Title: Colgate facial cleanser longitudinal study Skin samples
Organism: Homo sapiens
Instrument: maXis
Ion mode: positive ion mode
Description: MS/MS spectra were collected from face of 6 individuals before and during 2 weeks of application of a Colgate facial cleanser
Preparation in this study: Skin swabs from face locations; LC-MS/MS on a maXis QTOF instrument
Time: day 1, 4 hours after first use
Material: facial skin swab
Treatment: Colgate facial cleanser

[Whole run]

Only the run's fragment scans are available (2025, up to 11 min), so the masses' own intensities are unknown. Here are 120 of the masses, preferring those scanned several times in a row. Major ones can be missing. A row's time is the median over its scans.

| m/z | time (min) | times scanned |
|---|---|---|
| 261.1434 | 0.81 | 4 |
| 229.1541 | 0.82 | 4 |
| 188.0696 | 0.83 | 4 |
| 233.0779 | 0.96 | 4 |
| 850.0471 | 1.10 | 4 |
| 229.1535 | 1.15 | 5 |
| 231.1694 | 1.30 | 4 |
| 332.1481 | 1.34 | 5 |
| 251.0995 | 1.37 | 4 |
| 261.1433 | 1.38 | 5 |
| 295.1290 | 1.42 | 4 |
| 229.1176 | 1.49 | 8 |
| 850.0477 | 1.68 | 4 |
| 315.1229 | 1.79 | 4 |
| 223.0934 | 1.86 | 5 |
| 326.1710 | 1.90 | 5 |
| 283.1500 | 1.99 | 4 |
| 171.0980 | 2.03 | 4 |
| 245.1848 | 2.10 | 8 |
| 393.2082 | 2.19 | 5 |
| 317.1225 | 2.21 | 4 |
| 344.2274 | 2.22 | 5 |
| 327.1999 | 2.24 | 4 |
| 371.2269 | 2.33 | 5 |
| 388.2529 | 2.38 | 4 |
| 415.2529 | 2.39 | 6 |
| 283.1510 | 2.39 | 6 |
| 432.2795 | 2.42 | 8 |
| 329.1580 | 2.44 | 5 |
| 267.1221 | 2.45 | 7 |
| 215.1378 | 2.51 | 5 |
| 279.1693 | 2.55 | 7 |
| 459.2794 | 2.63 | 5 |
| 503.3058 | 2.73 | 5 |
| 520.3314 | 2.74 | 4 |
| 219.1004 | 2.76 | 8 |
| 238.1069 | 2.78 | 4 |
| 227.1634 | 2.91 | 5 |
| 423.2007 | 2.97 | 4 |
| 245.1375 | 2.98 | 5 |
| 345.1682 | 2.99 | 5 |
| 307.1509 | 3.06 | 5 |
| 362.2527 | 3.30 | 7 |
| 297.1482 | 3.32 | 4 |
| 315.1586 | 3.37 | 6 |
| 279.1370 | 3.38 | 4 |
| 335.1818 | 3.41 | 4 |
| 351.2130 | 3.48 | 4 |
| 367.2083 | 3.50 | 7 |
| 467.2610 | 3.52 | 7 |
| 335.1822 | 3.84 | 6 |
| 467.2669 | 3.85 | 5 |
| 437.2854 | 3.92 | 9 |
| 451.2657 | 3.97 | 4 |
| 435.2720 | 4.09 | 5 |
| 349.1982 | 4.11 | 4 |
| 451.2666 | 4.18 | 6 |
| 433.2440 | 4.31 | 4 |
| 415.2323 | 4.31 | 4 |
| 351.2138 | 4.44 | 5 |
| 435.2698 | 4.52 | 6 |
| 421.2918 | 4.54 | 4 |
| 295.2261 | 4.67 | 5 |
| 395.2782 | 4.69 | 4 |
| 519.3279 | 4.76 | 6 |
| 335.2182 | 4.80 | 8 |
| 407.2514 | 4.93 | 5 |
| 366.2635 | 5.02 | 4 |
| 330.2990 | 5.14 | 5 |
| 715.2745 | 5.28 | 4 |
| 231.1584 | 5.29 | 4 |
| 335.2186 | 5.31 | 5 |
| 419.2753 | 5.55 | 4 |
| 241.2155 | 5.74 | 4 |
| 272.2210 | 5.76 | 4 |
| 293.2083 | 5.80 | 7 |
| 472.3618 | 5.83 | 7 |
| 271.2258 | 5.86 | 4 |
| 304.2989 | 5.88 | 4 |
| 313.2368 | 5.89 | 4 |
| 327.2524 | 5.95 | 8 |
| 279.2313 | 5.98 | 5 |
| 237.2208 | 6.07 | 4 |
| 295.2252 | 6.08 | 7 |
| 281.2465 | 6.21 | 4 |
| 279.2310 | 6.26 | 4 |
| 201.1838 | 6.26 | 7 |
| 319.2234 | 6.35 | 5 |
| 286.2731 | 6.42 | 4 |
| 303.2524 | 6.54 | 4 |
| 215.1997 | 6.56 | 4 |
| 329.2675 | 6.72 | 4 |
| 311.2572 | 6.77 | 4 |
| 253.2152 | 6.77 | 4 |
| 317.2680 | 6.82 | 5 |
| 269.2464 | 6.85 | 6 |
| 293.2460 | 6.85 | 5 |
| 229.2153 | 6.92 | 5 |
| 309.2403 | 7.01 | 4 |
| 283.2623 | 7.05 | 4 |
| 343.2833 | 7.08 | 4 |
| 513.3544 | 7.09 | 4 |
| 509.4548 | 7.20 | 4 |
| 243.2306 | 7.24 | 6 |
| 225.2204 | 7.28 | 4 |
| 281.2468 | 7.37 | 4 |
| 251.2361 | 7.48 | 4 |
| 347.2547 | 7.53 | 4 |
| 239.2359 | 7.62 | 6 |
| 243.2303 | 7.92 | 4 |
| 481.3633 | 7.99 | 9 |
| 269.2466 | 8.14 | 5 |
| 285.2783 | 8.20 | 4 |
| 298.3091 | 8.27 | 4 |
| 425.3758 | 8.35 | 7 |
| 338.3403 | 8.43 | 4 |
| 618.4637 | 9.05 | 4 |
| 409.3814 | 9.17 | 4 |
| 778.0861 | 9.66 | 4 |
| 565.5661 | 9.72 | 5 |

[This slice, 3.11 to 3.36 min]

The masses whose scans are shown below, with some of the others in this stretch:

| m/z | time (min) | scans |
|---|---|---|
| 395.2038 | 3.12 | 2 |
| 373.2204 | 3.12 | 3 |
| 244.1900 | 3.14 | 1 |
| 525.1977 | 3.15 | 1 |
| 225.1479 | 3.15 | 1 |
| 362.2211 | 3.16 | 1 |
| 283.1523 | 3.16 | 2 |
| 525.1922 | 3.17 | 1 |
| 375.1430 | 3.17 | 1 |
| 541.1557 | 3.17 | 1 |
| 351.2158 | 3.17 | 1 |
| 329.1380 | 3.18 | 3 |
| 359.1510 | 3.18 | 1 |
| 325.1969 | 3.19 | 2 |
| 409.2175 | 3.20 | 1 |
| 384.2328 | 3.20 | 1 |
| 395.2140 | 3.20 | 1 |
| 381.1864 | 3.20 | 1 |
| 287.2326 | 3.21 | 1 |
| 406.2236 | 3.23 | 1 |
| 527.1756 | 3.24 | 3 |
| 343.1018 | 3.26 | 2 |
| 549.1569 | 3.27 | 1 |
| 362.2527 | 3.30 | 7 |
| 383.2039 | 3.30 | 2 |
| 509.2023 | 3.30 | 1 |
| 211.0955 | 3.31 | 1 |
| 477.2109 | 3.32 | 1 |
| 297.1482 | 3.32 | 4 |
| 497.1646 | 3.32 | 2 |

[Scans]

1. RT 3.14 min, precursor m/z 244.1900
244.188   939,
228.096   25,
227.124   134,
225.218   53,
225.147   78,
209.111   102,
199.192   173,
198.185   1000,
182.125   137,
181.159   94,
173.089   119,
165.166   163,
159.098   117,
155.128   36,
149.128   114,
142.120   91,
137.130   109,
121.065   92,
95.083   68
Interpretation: C13H26NO3+; most likely C13H25NO3 as [M+H]+. No structure assigned. Estimated probability 0.74.
Ranked candidates:
9% Fresh decan-2-one, CC1CCC(C(C)C)C2(C1)OC(=O)C(C)O2 as [M+NH4]+
3% [1-(methylamino)-1-oxoundecan-5-yl] formate, CCCCCCC(CCCC(=O)NC)OC=O as [M+H]+
88% other
Peak assignments:
121.065 C8H9O+
181.159 C12H21O+ (CH5NO2 lost)
198.185 C12H24NO+ (CH2O2 lost)
244.188 C13H26NO3+ (precursor)

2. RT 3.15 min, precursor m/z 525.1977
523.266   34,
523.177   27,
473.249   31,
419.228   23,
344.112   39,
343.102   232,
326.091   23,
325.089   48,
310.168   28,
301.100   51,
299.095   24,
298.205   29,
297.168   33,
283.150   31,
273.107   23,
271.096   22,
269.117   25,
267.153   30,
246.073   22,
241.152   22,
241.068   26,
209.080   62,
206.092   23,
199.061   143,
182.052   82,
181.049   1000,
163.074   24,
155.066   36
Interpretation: C25H33O12+; most likely C25H32O12 as [M+H]+. No structure assigned. Estimated probability 0.84.
Ranked candidates for C25H32O12 [M+H]+:
8% COc1cc(C(=O)OCC2OC(Oc3cc(C)c(O)cc3C(C)CO)C(O)C(O)C2O)cc(OC)c1O (in silico)
5% COc1cc(CCCO)ccc1OC1OC(COC(=O)c2cc(OC)c(O)c(OC)c2)C(O)C(O)C1O (in silico)
87% other
Peak assignments:
181.049 C9H9O4+
199.061 C9H11O5+
209.080 C11H13O4+
325.089 C15H17O8+
343.102 C15H19O9+

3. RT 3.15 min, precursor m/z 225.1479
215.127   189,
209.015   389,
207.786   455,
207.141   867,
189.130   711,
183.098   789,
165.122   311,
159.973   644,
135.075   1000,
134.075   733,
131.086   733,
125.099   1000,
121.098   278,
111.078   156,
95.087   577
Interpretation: Fragments with one fitting formula: 95.087 C7H11+.

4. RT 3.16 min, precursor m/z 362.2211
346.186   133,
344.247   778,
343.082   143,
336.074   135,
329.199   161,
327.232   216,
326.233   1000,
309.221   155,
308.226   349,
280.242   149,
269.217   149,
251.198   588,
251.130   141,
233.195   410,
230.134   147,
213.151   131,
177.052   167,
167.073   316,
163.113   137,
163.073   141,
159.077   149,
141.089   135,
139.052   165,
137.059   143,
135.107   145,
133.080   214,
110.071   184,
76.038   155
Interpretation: Fragments with one fitting formula: 163.113 C11H15O+, 76.038 C2H6NO2+.

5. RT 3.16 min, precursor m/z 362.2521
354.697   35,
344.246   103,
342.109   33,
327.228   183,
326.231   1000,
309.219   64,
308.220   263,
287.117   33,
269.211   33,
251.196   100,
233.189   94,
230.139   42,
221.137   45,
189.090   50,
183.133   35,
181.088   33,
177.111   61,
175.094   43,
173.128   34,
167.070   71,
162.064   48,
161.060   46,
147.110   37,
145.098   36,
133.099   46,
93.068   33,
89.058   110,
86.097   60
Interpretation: Tentative composition C18H36NO6+. Estimated probability 0.67.
Peak assignments:
86.097 C5H12N+
161.060 C10H9O2+
167.070 C9H11O3+
177.111 C8H17O4+
189.090 C12H13O2+
221.137 C10H21O5+
230.139 C11H20NO4+
233.189 C16H25O+
308.220 C18H30NO3+ (3 H2O lost)
326.231 C18H32NO4+ (2 H2O lost)

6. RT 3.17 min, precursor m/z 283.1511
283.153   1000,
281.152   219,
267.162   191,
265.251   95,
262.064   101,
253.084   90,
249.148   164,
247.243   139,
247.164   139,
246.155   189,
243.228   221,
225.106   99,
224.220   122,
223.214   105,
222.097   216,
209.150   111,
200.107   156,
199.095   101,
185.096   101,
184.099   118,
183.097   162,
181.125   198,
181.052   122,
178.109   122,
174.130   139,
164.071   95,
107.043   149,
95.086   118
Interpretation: Tentative composition C15H23O5+. This scan alone may not settle the call. Some main peaks are unassigned, so the spectrum may be mixed.

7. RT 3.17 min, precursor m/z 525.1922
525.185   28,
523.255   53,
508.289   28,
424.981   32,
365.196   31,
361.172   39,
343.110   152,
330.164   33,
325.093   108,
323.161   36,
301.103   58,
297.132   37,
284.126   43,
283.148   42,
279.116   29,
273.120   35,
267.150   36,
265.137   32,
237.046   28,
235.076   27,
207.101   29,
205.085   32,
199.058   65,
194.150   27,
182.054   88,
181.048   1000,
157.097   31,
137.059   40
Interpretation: Tentative composition C25H33O12+. This scan alone may not settle the call. Estimated probability 0.81.
Peak assignments:
137.059 C8H9O2+
181.048 C9H9O4+
283.148 C22H19+
325.093 C15H17O8+

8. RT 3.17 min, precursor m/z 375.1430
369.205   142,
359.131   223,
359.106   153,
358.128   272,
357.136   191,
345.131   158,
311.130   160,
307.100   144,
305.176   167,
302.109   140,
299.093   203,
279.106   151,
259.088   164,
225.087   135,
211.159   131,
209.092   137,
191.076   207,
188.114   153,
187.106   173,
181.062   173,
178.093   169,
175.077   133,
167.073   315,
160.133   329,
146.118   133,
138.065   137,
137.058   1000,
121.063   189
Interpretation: Composition C20H23O7+; not identified further. This scan alone may not settle the call. Some main peaks are unassigned, so the spectrum may be mixed.

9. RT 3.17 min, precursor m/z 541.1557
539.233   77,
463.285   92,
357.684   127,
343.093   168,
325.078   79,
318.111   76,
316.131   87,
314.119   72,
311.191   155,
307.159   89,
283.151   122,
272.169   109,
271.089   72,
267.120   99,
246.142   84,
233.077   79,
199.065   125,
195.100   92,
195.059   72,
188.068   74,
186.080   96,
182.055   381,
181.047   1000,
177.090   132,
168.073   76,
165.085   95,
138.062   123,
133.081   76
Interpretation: Tentative composition C24H29O14+. This scan alone may not settle the call. Some main peaks are unassigned, so the spectrum may be mixed.

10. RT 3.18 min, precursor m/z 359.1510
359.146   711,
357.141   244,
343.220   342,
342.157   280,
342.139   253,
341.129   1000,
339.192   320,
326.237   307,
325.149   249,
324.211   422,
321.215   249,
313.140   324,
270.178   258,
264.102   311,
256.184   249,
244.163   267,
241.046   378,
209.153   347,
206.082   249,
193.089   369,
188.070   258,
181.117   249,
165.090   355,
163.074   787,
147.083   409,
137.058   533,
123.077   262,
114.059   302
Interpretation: Tentative composition C20H23O6+. This scan alone may not settle the call. Some main peaks are unassigned, so the spectrum may be mixed.

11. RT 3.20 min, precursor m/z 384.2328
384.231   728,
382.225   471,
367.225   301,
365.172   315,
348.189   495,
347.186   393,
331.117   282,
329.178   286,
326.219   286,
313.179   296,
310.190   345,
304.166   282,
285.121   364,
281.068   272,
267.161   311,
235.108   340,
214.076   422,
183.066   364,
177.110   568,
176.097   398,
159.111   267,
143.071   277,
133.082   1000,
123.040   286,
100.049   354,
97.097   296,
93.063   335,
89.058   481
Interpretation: Tentative composition C18H35NNaO6+. Another ion of the same compound would help confirm this. Some main peaks are unassigned, so the spectrum may be mixed.

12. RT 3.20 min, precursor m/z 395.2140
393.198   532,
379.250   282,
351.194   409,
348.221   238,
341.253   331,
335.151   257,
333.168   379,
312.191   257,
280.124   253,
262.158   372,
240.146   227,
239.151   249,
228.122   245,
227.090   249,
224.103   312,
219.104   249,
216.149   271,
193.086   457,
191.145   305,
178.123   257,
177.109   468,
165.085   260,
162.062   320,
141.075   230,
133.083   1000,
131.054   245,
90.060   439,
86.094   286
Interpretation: Not annotated.

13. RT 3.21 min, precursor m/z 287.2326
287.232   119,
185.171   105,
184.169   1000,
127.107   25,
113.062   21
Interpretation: Likely carboxymethyl-dimethyl-[3-(octanoylamino)propyl]azanium, CCCCCCCC(=O)NCCC[N+](C)(C)CC(=O)[O-] (C15H30N2O3, [M+H]+). This scan alone may not settle the call. Estimated probability 0.72.
Ranked candidates for C15H30N2O3 [M+H]+:
72% carboxymethyl-dimethyl-[3-(octanoylamino)propyl]azanium, CCCCCCCC(=O)NCCC[N+](C)(C)CC(=O)[O-]
28% other
Peak assignments:
184.169 C11H22NO+ (piece *CCCNC(=O)CCCCCCC)
287.232 C15H31N2O3+ (precursor)

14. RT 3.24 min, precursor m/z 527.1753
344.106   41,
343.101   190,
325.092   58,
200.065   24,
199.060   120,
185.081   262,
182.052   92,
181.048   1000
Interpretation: Tentatively COc1cc(C(=O)OCC2OC(Oc3cc(OC)c(OC)c(OC)c3)C(O)C(O)C2O)cc(OC)c1O or a related isomer (C24H30O13, [M+H]+). Estimated probability 0.53. Likely class: Tannins.
Ranked candidates for C24H30O13 [M+H]+:
12% COc1cc(C(=O)OCC2OC(Oc3cc(OC)c(OC)c(OC)c3)C(O)C(O)C2O)cc(OC)c1O
4% COc1cc(OC)c(OC2OC(COC(=O)c3cc(OC)c(O)c(OC)c3)C(O)C(O)C2O)c(OC)c1 (in silico)
84% other
Peak assignments:
181.048 C9H9O4+
185.081 C9H13O4+
199.060 C9H11O5+
325.092 C15H17O8+
343.101 C15H19O9+

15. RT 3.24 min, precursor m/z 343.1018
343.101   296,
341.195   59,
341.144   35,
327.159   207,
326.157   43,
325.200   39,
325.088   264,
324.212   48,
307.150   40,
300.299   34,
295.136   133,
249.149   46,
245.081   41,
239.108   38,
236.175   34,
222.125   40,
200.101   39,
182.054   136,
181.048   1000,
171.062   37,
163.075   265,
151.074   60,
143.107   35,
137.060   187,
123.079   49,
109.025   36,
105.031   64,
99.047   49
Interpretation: Tentative composition C15H19O9+. Estimated probability 0.62.
Peak assignments:
123.079 C8H11O+
137.060 C8H9O2+
151.074 C9H11O2+
163.075 C10H11O2+
181.048 C9H9O4+
245.081 C14H13O4+
343.101 C15H19O9+ (precursor)

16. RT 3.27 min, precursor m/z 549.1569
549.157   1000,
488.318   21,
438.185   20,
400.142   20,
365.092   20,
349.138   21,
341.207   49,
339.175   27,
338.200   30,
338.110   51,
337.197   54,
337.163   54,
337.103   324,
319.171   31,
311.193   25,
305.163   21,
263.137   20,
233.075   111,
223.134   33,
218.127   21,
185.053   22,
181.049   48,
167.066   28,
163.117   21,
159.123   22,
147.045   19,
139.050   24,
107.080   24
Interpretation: Elutes with scan 14, and together they fit one molecule, C24H30O13, as [M+H]+ there and [M+Na]+ here. That would make the ion C24H30NaO13+.
Peak assignments:
147.045 C9H7O2+
181.049 C9H9O4+
223.134 C13H19O3+
337.103 C18H18NaO5+
349.138 C20H22NaO4+
549.157 C24H30NaO13+ (precursor)

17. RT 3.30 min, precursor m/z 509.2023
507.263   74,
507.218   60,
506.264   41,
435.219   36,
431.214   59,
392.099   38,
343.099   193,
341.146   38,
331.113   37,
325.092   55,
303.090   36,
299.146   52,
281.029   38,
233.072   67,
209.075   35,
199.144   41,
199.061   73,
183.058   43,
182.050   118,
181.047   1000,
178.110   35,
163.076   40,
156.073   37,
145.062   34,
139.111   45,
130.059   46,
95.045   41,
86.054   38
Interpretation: Tentative composition C25H33O11+. This scan alone may not settle the call. Some main peaks are unassigned, so the spectrum may be mixed.

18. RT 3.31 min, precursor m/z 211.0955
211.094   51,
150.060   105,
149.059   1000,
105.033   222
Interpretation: Likely 2-(2-Hydroxyethoxy)ethyl benzoate, O=C(OCCOCCO)c1ccccc1 (C11H14O4, [M+H]+). Estimated probability 0.75. Likely class: Benzene and substituted derivatives.
Ranked candidates for C11H14O4 [M+H]+:
75% 2-(2-Hydroxyethoxy)ethyl benzoate, O=C(OCCOCCO)c1ccccc1
25% other
Peak assignments:
105.033 C7H5O+ benzoyl
149.059 C9H9O2+ (piece *CCOC(=O)c1ccccc1)
211.094 C11H15O4+ (precursor)

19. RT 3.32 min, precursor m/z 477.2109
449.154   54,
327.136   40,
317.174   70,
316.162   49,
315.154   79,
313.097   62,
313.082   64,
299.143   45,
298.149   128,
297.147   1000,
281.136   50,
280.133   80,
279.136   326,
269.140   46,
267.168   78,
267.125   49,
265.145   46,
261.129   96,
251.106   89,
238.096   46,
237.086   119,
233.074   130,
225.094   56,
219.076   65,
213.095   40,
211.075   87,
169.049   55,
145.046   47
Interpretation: C25H33O9+; most likely C25H32O9 as [M+H]+. No structure assigned. Estimated probability 0.75.
Peak assignments:
169.049 C8H9O4+
211.075 C14H11O2+
251.106 C17H15O2+
261.129 C19H17O+
265.145 C15H21O4+
279.136 C19H19O2+
281.136 C15H21O5+
297.147 C19H21O3+
299.143 C22H19O+
317.174 C19H25O4+

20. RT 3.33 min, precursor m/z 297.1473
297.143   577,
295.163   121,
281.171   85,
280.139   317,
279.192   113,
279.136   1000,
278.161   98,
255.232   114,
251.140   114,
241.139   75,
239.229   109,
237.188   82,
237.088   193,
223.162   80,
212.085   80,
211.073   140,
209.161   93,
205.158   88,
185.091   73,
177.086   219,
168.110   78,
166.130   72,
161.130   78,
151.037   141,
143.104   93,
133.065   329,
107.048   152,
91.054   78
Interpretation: Precursor loses H2O to 279.136. Fragments with one fitting formula: 91.054 C7H7+.

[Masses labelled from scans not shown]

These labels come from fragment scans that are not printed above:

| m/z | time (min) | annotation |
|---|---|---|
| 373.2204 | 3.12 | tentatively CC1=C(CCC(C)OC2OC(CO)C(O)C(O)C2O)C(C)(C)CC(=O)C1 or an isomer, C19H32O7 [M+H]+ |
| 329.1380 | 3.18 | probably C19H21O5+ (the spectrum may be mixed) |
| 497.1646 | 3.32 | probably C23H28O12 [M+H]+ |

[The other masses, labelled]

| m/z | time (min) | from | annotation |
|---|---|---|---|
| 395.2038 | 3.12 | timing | probably [M+Na]+ of the molecule that gives 373.2204 (C19H32O7) |
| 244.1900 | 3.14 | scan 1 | probably C13H25NO3 [M+H]+ |
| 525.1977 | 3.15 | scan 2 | probably C25H32O12 [M+H]+ |
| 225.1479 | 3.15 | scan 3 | unknown |
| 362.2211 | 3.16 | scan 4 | unknown |
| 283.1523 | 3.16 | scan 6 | tentatively C15H23O5+ (the spectrum may be mixed) |
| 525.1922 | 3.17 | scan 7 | tentatively C25H33O12+ |
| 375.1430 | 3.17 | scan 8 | probably C20H23O7+ (the spectrum may be mixed) |
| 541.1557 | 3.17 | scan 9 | tentatively C24H29O14+ (the spectrum may be mixed) |
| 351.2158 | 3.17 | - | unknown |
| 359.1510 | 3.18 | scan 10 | tentatively C20H23O6+ (the spectrum may be mixed) |
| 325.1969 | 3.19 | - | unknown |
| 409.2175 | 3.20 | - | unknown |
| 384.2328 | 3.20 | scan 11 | tentatively C18H35NNaO6+ (the spectrum may be mixed) |
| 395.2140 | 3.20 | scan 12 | unknown |
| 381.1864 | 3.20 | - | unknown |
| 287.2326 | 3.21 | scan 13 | likely carboxymethyl-dimethyl-[3-(octanoylamino)propyl]azanium, C15H30N2O3 [M+H]+, usually a lab contaminant |
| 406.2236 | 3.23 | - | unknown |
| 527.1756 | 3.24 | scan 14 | tentatively COc1cc(C(=O)OCC2OC(Oc3cc(OC)c(OC)c(OC)c3)C(O)C(O)C2O)cc(OC)c1O or an isomer, C24H30O13 [M+H]+ |
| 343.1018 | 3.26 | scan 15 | tentatively C15H19O9+ |
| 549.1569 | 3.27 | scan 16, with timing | probably [M+Na]+ of the molecule that gives 527.1756 (C24H30O13) |
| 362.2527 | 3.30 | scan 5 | tentatively C18H36NO6+ |
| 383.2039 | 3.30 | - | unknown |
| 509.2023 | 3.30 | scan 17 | tentatively C25H33O11+ (the spectrum may be mixed) |
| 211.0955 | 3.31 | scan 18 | likely 2-(2-Hydroxyethoxy)ethyl benzoate, C11H14O4 [M+H]+, usually a lab contaminant |
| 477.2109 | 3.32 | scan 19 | probably C25H32O9 [M+H]+ |
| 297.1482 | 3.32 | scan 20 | unknown |

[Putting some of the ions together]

- At 3.12 min, 2 masses probably come from one molecule, tentatively CC1=C(CCC(C)OC2OC(CO)C(O)C(O)C2O)C(C)(C)CC(=O)C1 or an isomer (C19H32O7): 373.2204 [M+H]+ and 395.2038 [M+Na]+.
- At 3.24 min, 2 masses probably come from one molecule, tentatively COc1cc(C(=O)OCC2OC(Oc3cc(OC)c(OC)c(OC)c3)C(O)C(O)C2O)cc(OC)c1O or an isomer (C24H30O13): 527.1756 [M+H]+ and 549.1569 [M+Na]+.